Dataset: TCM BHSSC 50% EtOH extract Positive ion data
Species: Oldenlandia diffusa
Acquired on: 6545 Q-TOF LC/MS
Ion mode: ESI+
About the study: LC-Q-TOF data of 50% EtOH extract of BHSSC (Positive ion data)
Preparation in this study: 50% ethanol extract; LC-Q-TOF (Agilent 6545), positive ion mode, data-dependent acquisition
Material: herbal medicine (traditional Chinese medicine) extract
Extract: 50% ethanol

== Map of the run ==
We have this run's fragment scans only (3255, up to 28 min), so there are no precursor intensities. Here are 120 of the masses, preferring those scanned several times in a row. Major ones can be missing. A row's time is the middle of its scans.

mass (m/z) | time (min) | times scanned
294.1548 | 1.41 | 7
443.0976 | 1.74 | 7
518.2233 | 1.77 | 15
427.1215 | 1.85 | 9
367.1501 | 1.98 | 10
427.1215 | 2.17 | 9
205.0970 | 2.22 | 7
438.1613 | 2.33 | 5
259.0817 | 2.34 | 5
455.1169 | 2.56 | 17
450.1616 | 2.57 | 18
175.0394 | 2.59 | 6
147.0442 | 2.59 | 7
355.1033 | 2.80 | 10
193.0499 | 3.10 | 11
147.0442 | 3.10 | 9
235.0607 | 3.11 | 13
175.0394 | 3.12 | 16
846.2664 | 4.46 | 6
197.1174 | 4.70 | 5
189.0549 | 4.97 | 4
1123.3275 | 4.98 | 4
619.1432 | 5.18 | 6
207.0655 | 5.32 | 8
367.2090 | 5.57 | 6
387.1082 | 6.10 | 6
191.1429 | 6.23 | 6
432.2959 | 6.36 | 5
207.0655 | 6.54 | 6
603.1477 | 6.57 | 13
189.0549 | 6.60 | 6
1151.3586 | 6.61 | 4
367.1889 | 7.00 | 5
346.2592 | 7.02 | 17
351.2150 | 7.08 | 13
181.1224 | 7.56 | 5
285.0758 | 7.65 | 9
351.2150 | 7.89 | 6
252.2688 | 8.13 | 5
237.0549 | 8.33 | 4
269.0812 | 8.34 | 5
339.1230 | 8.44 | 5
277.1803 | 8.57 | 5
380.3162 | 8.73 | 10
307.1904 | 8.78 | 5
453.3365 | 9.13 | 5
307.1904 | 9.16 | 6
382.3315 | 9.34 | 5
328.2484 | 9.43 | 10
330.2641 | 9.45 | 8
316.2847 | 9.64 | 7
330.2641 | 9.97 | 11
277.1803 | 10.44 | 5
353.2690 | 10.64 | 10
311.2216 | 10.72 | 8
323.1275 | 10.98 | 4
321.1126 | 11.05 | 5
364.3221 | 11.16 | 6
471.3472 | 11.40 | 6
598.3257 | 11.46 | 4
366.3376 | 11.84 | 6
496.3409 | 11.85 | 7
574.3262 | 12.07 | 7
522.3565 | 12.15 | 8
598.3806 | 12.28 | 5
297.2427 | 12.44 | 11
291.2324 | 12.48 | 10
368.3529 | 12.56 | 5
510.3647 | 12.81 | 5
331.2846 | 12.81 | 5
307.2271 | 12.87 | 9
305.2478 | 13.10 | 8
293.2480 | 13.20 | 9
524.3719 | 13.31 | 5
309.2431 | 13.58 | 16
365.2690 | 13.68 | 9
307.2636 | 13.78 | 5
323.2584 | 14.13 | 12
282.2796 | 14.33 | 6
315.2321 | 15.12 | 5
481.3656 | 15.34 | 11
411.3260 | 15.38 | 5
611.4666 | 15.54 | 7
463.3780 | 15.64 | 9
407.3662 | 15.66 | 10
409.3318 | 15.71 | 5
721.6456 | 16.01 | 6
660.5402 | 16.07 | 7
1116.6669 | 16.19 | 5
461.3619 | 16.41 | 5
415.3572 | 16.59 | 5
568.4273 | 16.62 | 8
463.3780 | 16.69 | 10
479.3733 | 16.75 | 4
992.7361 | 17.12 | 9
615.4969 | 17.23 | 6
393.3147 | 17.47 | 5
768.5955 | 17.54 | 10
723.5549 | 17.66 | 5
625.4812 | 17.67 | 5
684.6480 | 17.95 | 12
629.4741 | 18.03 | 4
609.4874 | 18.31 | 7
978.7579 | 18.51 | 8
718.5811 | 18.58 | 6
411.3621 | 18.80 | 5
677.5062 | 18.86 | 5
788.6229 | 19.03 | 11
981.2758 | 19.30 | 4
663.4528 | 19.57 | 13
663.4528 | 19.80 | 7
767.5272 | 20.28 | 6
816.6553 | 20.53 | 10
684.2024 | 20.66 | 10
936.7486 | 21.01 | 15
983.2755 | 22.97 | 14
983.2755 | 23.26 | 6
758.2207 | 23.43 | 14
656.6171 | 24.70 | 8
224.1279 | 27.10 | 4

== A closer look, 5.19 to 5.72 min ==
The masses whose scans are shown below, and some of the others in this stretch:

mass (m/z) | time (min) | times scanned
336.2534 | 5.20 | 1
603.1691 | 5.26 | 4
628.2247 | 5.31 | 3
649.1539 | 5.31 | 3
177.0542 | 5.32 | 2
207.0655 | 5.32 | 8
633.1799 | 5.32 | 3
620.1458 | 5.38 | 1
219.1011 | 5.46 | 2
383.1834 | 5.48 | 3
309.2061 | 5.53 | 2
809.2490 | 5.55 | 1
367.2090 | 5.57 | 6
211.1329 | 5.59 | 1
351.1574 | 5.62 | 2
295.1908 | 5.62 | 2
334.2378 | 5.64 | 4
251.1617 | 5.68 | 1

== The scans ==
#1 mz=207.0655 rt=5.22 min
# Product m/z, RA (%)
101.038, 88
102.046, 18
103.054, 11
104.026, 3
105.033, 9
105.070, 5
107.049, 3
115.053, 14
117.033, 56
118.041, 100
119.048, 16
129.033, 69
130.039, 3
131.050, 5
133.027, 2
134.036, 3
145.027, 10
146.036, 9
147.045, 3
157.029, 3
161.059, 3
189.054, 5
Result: Composition C11H11O4+; not identified further.
Peak assignments: 101.038 = C8H5+; 102.046 = C8H6+•; 103.054 = C8H7+; 105.033 = C7H5O+; 105.070 = C8H9+; 115.053 = C9H7+; 117.033 = C8H5O+; 118.041 = C8H6O+•; 119.048 = C8H7O+; 129.033 = C9H5O+; 131.050 = C9H7O+; 145.027 = C9H5O2+; 189.054 = C11H9O3+

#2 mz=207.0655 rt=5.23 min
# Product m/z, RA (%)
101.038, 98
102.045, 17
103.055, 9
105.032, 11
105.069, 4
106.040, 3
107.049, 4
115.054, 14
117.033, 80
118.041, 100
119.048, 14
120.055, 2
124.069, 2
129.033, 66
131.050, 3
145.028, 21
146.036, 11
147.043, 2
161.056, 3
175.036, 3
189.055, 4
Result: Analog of IsoFerulic acid (COc1ccc(C=CC(=O)O)cc1O); mass difference +12.0000, +C. That gives C11H10O4 ([M+H]+). Treat the relationship as a lead only.
Peak assignments: 101.038 = C8H5+; 102.045 = C8H6+•; 103.055 = C8H7+; 105.069 = C8H9+; 107.049 = C7H7O+; 115.054 = C9H7+; 117.033 = C8H5O+; 118.041 = C8H6O+•; 119.048 = C8H7O+; 129.033 = C9H5O+; 145.028 = C9H5O2+; 146.036 = C9H6O2+•; 147.043 = C9H7O2+

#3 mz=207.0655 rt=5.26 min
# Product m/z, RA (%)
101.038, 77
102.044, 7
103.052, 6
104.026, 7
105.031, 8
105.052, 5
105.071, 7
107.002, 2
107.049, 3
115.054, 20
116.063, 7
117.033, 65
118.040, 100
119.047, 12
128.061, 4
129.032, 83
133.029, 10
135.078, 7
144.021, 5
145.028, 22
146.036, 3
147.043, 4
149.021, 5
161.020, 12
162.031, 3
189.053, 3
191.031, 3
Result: Composition C11H11O4+; not identified further.
Peak assignments: 101.038 = C8H5+; 115.054 = C9H7+; 117.033 = C8H5O+; 118.040 = C8H6O+•; 129.032 = C9H5O+; 145.028 = C9H5O2+; 147.043 = C9H7O2+

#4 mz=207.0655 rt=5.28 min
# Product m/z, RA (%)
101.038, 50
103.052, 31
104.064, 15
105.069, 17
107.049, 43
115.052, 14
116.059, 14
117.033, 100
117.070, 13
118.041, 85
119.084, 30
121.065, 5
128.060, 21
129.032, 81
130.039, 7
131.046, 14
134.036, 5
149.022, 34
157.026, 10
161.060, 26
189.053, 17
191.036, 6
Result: Composition C11H11O4+; not identified further.
Peak assignments: 101.038 = C8H5+; 105.069 = C8H9+; 107.049 = C7H7O+; 117.033 = C8H5O+; 117.070 = C9H9+; 118.041 = C8H6O+•; 121.065 = C8H9O+; 129.032 = C9H5O+; 149.022 = C8H5O3+; 161.060 = C10H9O2+; 189.053 = C11H9O3+

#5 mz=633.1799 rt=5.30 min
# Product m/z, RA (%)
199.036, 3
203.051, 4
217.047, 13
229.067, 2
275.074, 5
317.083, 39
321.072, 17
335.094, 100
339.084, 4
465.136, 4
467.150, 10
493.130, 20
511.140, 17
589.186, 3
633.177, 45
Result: Ion C28H34NaO15+, likely [M+Na]+ of C28H34O15; structure open.
Structure candidates for C28H34O15 [M+Na]+, most likely first: O=C(O)C1=COC(OC2OC(COC3OCC(O)C(O)C3O)C(O)C(O)C2O)C2=C(COC(=O)c3ccccc3)CCC12, p=0.25; something else, p=0.75
Peak assignments: 203.051 = C6H12NaO6+; 217.047 = C10H10NaO4+; 317.083 = C11H18NaO9+; 321.072 = C17H14NaO5+; 633.177 = precursor

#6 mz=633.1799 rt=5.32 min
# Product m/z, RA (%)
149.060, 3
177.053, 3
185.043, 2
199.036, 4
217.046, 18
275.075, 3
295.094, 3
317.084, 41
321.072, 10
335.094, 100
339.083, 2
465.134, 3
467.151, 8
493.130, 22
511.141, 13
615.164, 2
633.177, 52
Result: Ion C28H34NaO15+, likely [M+Na]+ of C28H34O15; structure open.
Structure candidates for C28H34O15 [M+Na]+, most likely first: O=C(O)C1=COC(OC2OC(COC3OCC(O)C(O)C3O)C(O)C(O)C2O)C2=C(COC(=O)c3ccccc3)CCC12, p=0.25; something else, p=0.75
Peak assignments: 217.046 = C10H10NaO4+; 317.084 = C11H18NaO9+; 321.072 = C17H14NaO5+; 633.177 = precursor

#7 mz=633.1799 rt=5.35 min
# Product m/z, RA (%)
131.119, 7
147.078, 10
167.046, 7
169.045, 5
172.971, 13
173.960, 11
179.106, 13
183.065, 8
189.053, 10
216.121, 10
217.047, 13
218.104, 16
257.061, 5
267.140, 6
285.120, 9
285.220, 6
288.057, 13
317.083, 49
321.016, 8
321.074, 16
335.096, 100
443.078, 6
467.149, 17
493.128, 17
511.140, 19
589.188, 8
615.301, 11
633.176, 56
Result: Composition C28H34NaO15+; not identified further.
Peak assignments: 147.078 = C8H12NaO+; 167.046 = C10H8NaO+; 179.106 = C11H15O2+; 183.065 = C9H11O4+; 189.053 = C11H9O3+; 217.047 = C10H10NaO4+; 285.220 = C20H29O+; 317.083 = C11H18NaO9+; 321.074 = C19H13O5+; 335.096 = C13H19O10+; 443.078 = C16H20NaO13+; 467.149 = C20H28NaO11+; 493.128 = C21H26NaO12+; 589.188 = C27H34NaO13+; 633.176 = precursor

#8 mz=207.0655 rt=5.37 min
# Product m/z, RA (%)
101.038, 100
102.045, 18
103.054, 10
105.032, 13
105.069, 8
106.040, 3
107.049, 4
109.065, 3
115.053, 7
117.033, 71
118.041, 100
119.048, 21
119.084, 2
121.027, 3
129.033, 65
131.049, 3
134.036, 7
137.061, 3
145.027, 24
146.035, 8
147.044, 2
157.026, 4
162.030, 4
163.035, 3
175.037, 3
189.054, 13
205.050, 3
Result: Composition C11H11O4+; not identified further.
Peak assignments: 101.038 = C8H5+; 103.054 = C8H7+; 105.032 = C7H5O+; 105.069 = C8H9+; 115.053 = C9H7+; 117.033 = C8H5O+; 118.041 = C8H6O+•; 119.048 = C8H7O+; 129.033 = C9H5O+; 145.027 = C9H5O2+; 189.054 = C11H9O3+

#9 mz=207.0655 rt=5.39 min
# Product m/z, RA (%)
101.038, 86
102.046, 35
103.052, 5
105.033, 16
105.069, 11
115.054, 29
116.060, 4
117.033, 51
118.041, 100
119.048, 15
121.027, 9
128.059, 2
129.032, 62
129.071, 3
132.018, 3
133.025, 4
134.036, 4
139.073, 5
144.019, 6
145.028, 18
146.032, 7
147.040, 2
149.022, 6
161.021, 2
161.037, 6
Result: Composition C11H11O4+; not identified further.
Peak assignments: 101.038 = C8H5+; 102.046 = C8H6+•; 105.033 = C7H5O+; 105.069 = C8H9+; 115.054 = C9H7+; 117.033 = C8H5O+; 118.041 = C8H6O+•; 119.048 = C8H7O+; 129.032 = C9H5O+; 145.028 = C9H5O2+

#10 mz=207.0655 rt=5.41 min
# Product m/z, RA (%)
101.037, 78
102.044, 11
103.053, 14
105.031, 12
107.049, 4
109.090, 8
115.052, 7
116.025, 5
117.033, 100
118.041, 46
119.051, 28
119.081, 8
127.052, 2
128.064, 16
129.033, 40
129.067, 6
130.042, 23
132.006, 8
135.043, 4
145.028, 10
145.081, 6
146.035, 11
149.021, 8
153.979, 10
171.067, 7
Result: Composition C11H11O4+; not identified further. This scan alone may not settle the call.
Structure candidates for C11H10O4 [M+H]+, most likely first: 4-methoxycarbonylcubane-1-carboxylic acid, COC(=O)C12C3C4C1C1C2C3C41C(=O)O, p=0.11; 2-methoxycarbonylcubane-1-carboxylic acid, COC(=O)C12C3C4C5C3C1(C(=O)O)C5C42, p=0.04; 3-(4-methoxycarbonylphenyl)prop-2-enoic acid, COC(=O)c1ccc(C=CC(=O)O)cc1, p=0.03; something else, p=0.82
Peak assignments: 101.037 = C8H5+; 103.053 = C8H7+; 117.033 = C8H5O+; 118.041 = C8H6O+•; 129.033 = C9H5O+; 145.028 = C9H5O2+

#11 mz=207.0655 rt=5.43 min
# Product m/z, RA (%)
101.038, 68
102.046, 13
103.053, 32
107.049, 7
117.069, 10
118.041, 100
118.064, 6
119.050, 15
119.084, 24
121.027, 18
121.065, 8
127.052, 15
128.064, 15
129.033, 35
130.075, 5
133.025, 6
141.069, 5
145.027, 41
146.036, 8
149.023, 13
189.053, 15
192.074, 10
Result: Composition C11H11O4+; not identified further.
Peak assignments: 101.038 = C8H5+; 102.046 = C8H6+•; 107.049 = C7H7O+; 117.069 = C9H9+; 118.041 = C8H6O+•; 121.065 = C8H9O+; 129.033 = C9H5O+; 145.027 = C9H5O2+; 149.023 = C8H5O3+; 189.053 = C11H9O3+

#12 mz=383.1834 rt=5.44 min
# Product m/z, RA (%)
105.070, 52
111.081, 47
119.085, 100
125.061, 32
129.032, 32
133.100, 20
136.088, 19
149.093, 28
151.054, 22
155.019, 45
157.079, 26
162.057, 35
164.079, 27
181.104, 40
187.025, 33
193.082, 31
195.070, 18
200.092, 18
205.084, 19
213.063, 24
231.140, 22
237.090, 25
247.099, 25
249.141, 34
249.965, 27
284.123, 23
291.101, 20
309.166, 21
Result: Best ion formula, uncertain: C21H28NaO5+. This scan alone may not settle the call.

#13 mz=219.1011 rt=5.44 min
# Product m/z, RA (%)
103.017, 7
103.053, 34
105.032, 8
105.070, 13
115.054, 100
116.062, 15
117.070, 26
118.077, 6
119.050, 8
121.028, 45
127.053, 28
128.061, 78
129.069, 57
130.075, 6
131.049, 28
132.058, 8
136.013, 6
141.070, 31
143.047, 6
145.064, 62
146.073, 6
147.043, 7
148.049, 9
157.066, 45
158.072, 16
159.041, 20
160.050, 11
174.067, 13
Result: Ion C13H15O3+, likely [M+H]+ of C13H14O3; structure open.
Peak assignments: 103.053 = C8H7+; 105.032 = C7H5O+; 105.070 = C8H9+; 115.054 = C9H7+; 116.062 = C9H8+•; 117.070 = C9H9+; 121.028 = C7H5O2+; 128.061 = C10H8+•; 129.069 = C10H9+; 131.049 = C9H7O+; 141.070 = C11H9+; 145.064 = C10H9O+; 147.043 = C9H7O2+; 158.072 = C11H10O+•; 174.067 = C11H10O2+•

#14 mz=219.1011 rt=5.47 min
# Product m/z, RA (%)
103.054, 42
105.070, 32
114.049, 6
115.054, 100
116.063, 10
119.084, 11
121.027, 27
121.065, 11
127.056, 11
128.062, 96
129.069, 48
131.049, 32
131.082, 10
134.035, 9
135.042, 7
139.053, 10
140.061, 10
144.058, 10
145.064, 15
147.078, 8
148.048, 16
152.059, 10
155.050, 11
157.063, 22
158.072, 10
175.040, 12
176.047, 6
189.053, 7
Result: Ion C13H15O3+, likely [M+H]+ of C13H14O3; structure open.
Peak assignments: 103.054 = C8H7+; 105.070 = C8H9+; 115.054 = C9H7+; 116.063 = C9H8+•; 121.027 = C7H5O2+; 121.065 = C8H9O+; 128.062 = C10H8+•; 129.069 = C10H9+; 131.049 = C9H7O+; 145.064 = C10H9O+; 158.072 = C11H10O+•; 189.053 = C11H9O3+

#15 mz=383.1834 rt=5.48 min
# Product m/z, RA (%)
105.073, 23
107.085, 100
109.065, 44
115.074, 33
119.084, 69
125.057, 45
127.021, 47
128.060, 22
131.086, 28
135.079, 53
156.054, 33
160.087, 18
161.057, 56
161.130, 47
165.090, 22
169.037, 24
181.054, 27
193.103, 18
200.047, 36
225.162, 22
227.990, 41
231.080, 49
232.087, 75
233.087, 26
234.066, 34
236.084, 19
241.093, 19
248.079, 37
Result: Ion C21H28NaO5+, likely [M+Na]+ of C21H28O5; structure open.
Structure candidates for C21H28O5 [M+Na]+, most likely first: Aldosterone, CC12CCC(=O)C=C1CCC1C2C(O)CC2(C=O)C(C(=O)CO)CCC12, p=0.34; Roxibolone, CC12C=C(C(=O)O)C(=O)C=C1CCC1C2C(O)CC2(C)C1CCC2(C)O, p=0.04; 21-hydroxy-3,20-dioxopregn-4-en-19-oic acid, CC12CCC3C(CCC4=CC(=O)CCC43C(=O)O)C1CCC2C(=O)CO, p=0.03; something else, p=0.59
Peak assignments: 107.085 = C8H11+; 109.065 = C7H9O+; 115.074 = C6H11O2+; 125.057 = C5H10NaO2+; 131.086 = C10H11+; 135.079 = C9H11O+; 156.054 = C9H9NaO+•; 160.087 = C11H12O+•; 161.057 = C8H10NaO2+; 165.090 = C10H13O2+; 200.047 = C12H8O3+•

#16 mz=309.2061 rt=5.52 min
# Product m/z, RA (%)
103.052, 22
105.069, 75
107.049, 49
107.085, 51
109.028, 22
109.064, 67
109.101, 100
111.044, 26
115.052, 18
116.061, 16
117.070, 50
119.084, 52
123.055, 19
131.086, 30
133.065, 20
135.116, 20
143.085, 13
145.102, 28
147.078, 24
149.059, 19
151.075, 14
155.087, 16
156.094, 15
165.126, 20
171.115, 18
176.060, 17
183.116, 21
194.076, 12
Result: Composition C18H29O4+; not identified further.
Peak assignments: 105.069 = C8H9+; 107.049 = C7H7O+; 107.085 = C8H11+; 109.028 = C6H5O2+; 109.064 = C7H9O+; 109.101 = C8H13+; 111.044 = C6H7O2+; 116.061 = C9H8+•; 117.070 = C9H9+; 119.084 = C9H11+; 133.065 = C9H9O+; 135.116 = C10H15+; 143.085 = C11H11+; 149.059 = C9H9O2+; 151.075 = C9H11O2+

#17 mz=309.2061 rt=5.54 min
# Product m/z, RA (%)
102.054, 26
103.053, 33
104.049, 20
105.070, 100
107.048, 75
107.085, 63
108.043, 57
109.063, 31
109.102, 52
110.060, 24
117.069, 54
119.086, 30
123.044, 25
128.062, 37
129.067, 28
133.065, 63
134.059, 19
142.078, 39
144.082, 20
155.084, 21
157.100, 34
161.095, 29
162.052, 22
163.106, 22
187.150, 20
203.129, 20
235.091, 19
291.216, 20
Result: Best ion formula, uncertain: C18H29O4+.

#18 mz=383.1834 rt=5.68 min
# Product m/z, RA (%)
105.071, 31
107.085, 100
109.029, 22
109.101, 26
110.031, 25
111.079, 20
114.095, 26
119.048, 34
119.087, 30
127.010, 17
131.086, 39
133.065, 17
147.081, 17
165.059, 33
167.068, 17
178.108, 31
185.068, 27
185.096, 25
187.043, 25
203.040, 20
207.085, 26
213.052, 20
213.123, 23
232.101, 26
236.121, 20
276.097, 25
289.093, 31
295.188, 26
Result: Tentatively Aldosterone, CC12CCC(=O)C=C1CCC1C2C(O)CC2(C=O)C(C(=O)CO)CCC12 (C21H28O5, [M+Na]+).

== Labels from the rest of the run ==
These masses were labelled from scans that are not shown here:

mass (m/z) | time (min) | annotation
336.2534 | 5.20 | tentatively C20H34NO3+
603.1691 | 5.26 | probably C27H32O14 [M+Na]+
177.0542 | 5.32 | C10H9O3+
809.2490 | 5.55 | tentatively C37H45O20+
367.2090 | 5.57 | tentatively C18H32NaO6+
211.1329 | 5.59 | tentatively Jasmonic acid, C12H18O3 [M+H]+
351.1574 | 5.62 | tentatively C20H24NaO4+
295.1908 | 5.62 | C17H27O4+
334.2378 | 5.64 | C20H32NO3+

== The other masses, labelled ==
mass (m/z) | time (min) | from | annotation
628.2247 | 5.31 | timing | probably [M+NH4]+ of the molecule that gives 633.1799 (C28H34O15)
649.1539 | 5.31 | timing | probably [M+K]+ of the molecule that gives 633.1799 (C28H34O15)
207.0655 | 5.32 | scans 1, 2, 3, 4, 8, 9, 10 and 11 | probably C11H10O4 [M+H]+
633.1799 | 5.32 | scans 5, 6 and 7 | probably C28H34O15 [M+Na]+
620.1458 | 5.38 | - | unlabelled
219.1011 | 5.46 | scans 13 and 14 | probably C13H14O3 [M+H]+
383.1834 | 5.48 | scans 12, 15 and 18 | tentatively Aldosterone, C21H28O5 [M+Na]+
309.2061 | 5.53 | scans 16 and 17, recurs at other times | C18H29O4+ (perhaps background, or a peak's tail)
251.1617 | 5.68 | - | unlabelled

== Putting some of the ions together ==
- At 5.32 min, 3 masses probably come from one molecule, C28H34O15: 633.1799 [M+Na]+, 628.2247 [M+NH4]+ and 649.1539 [M+K]+.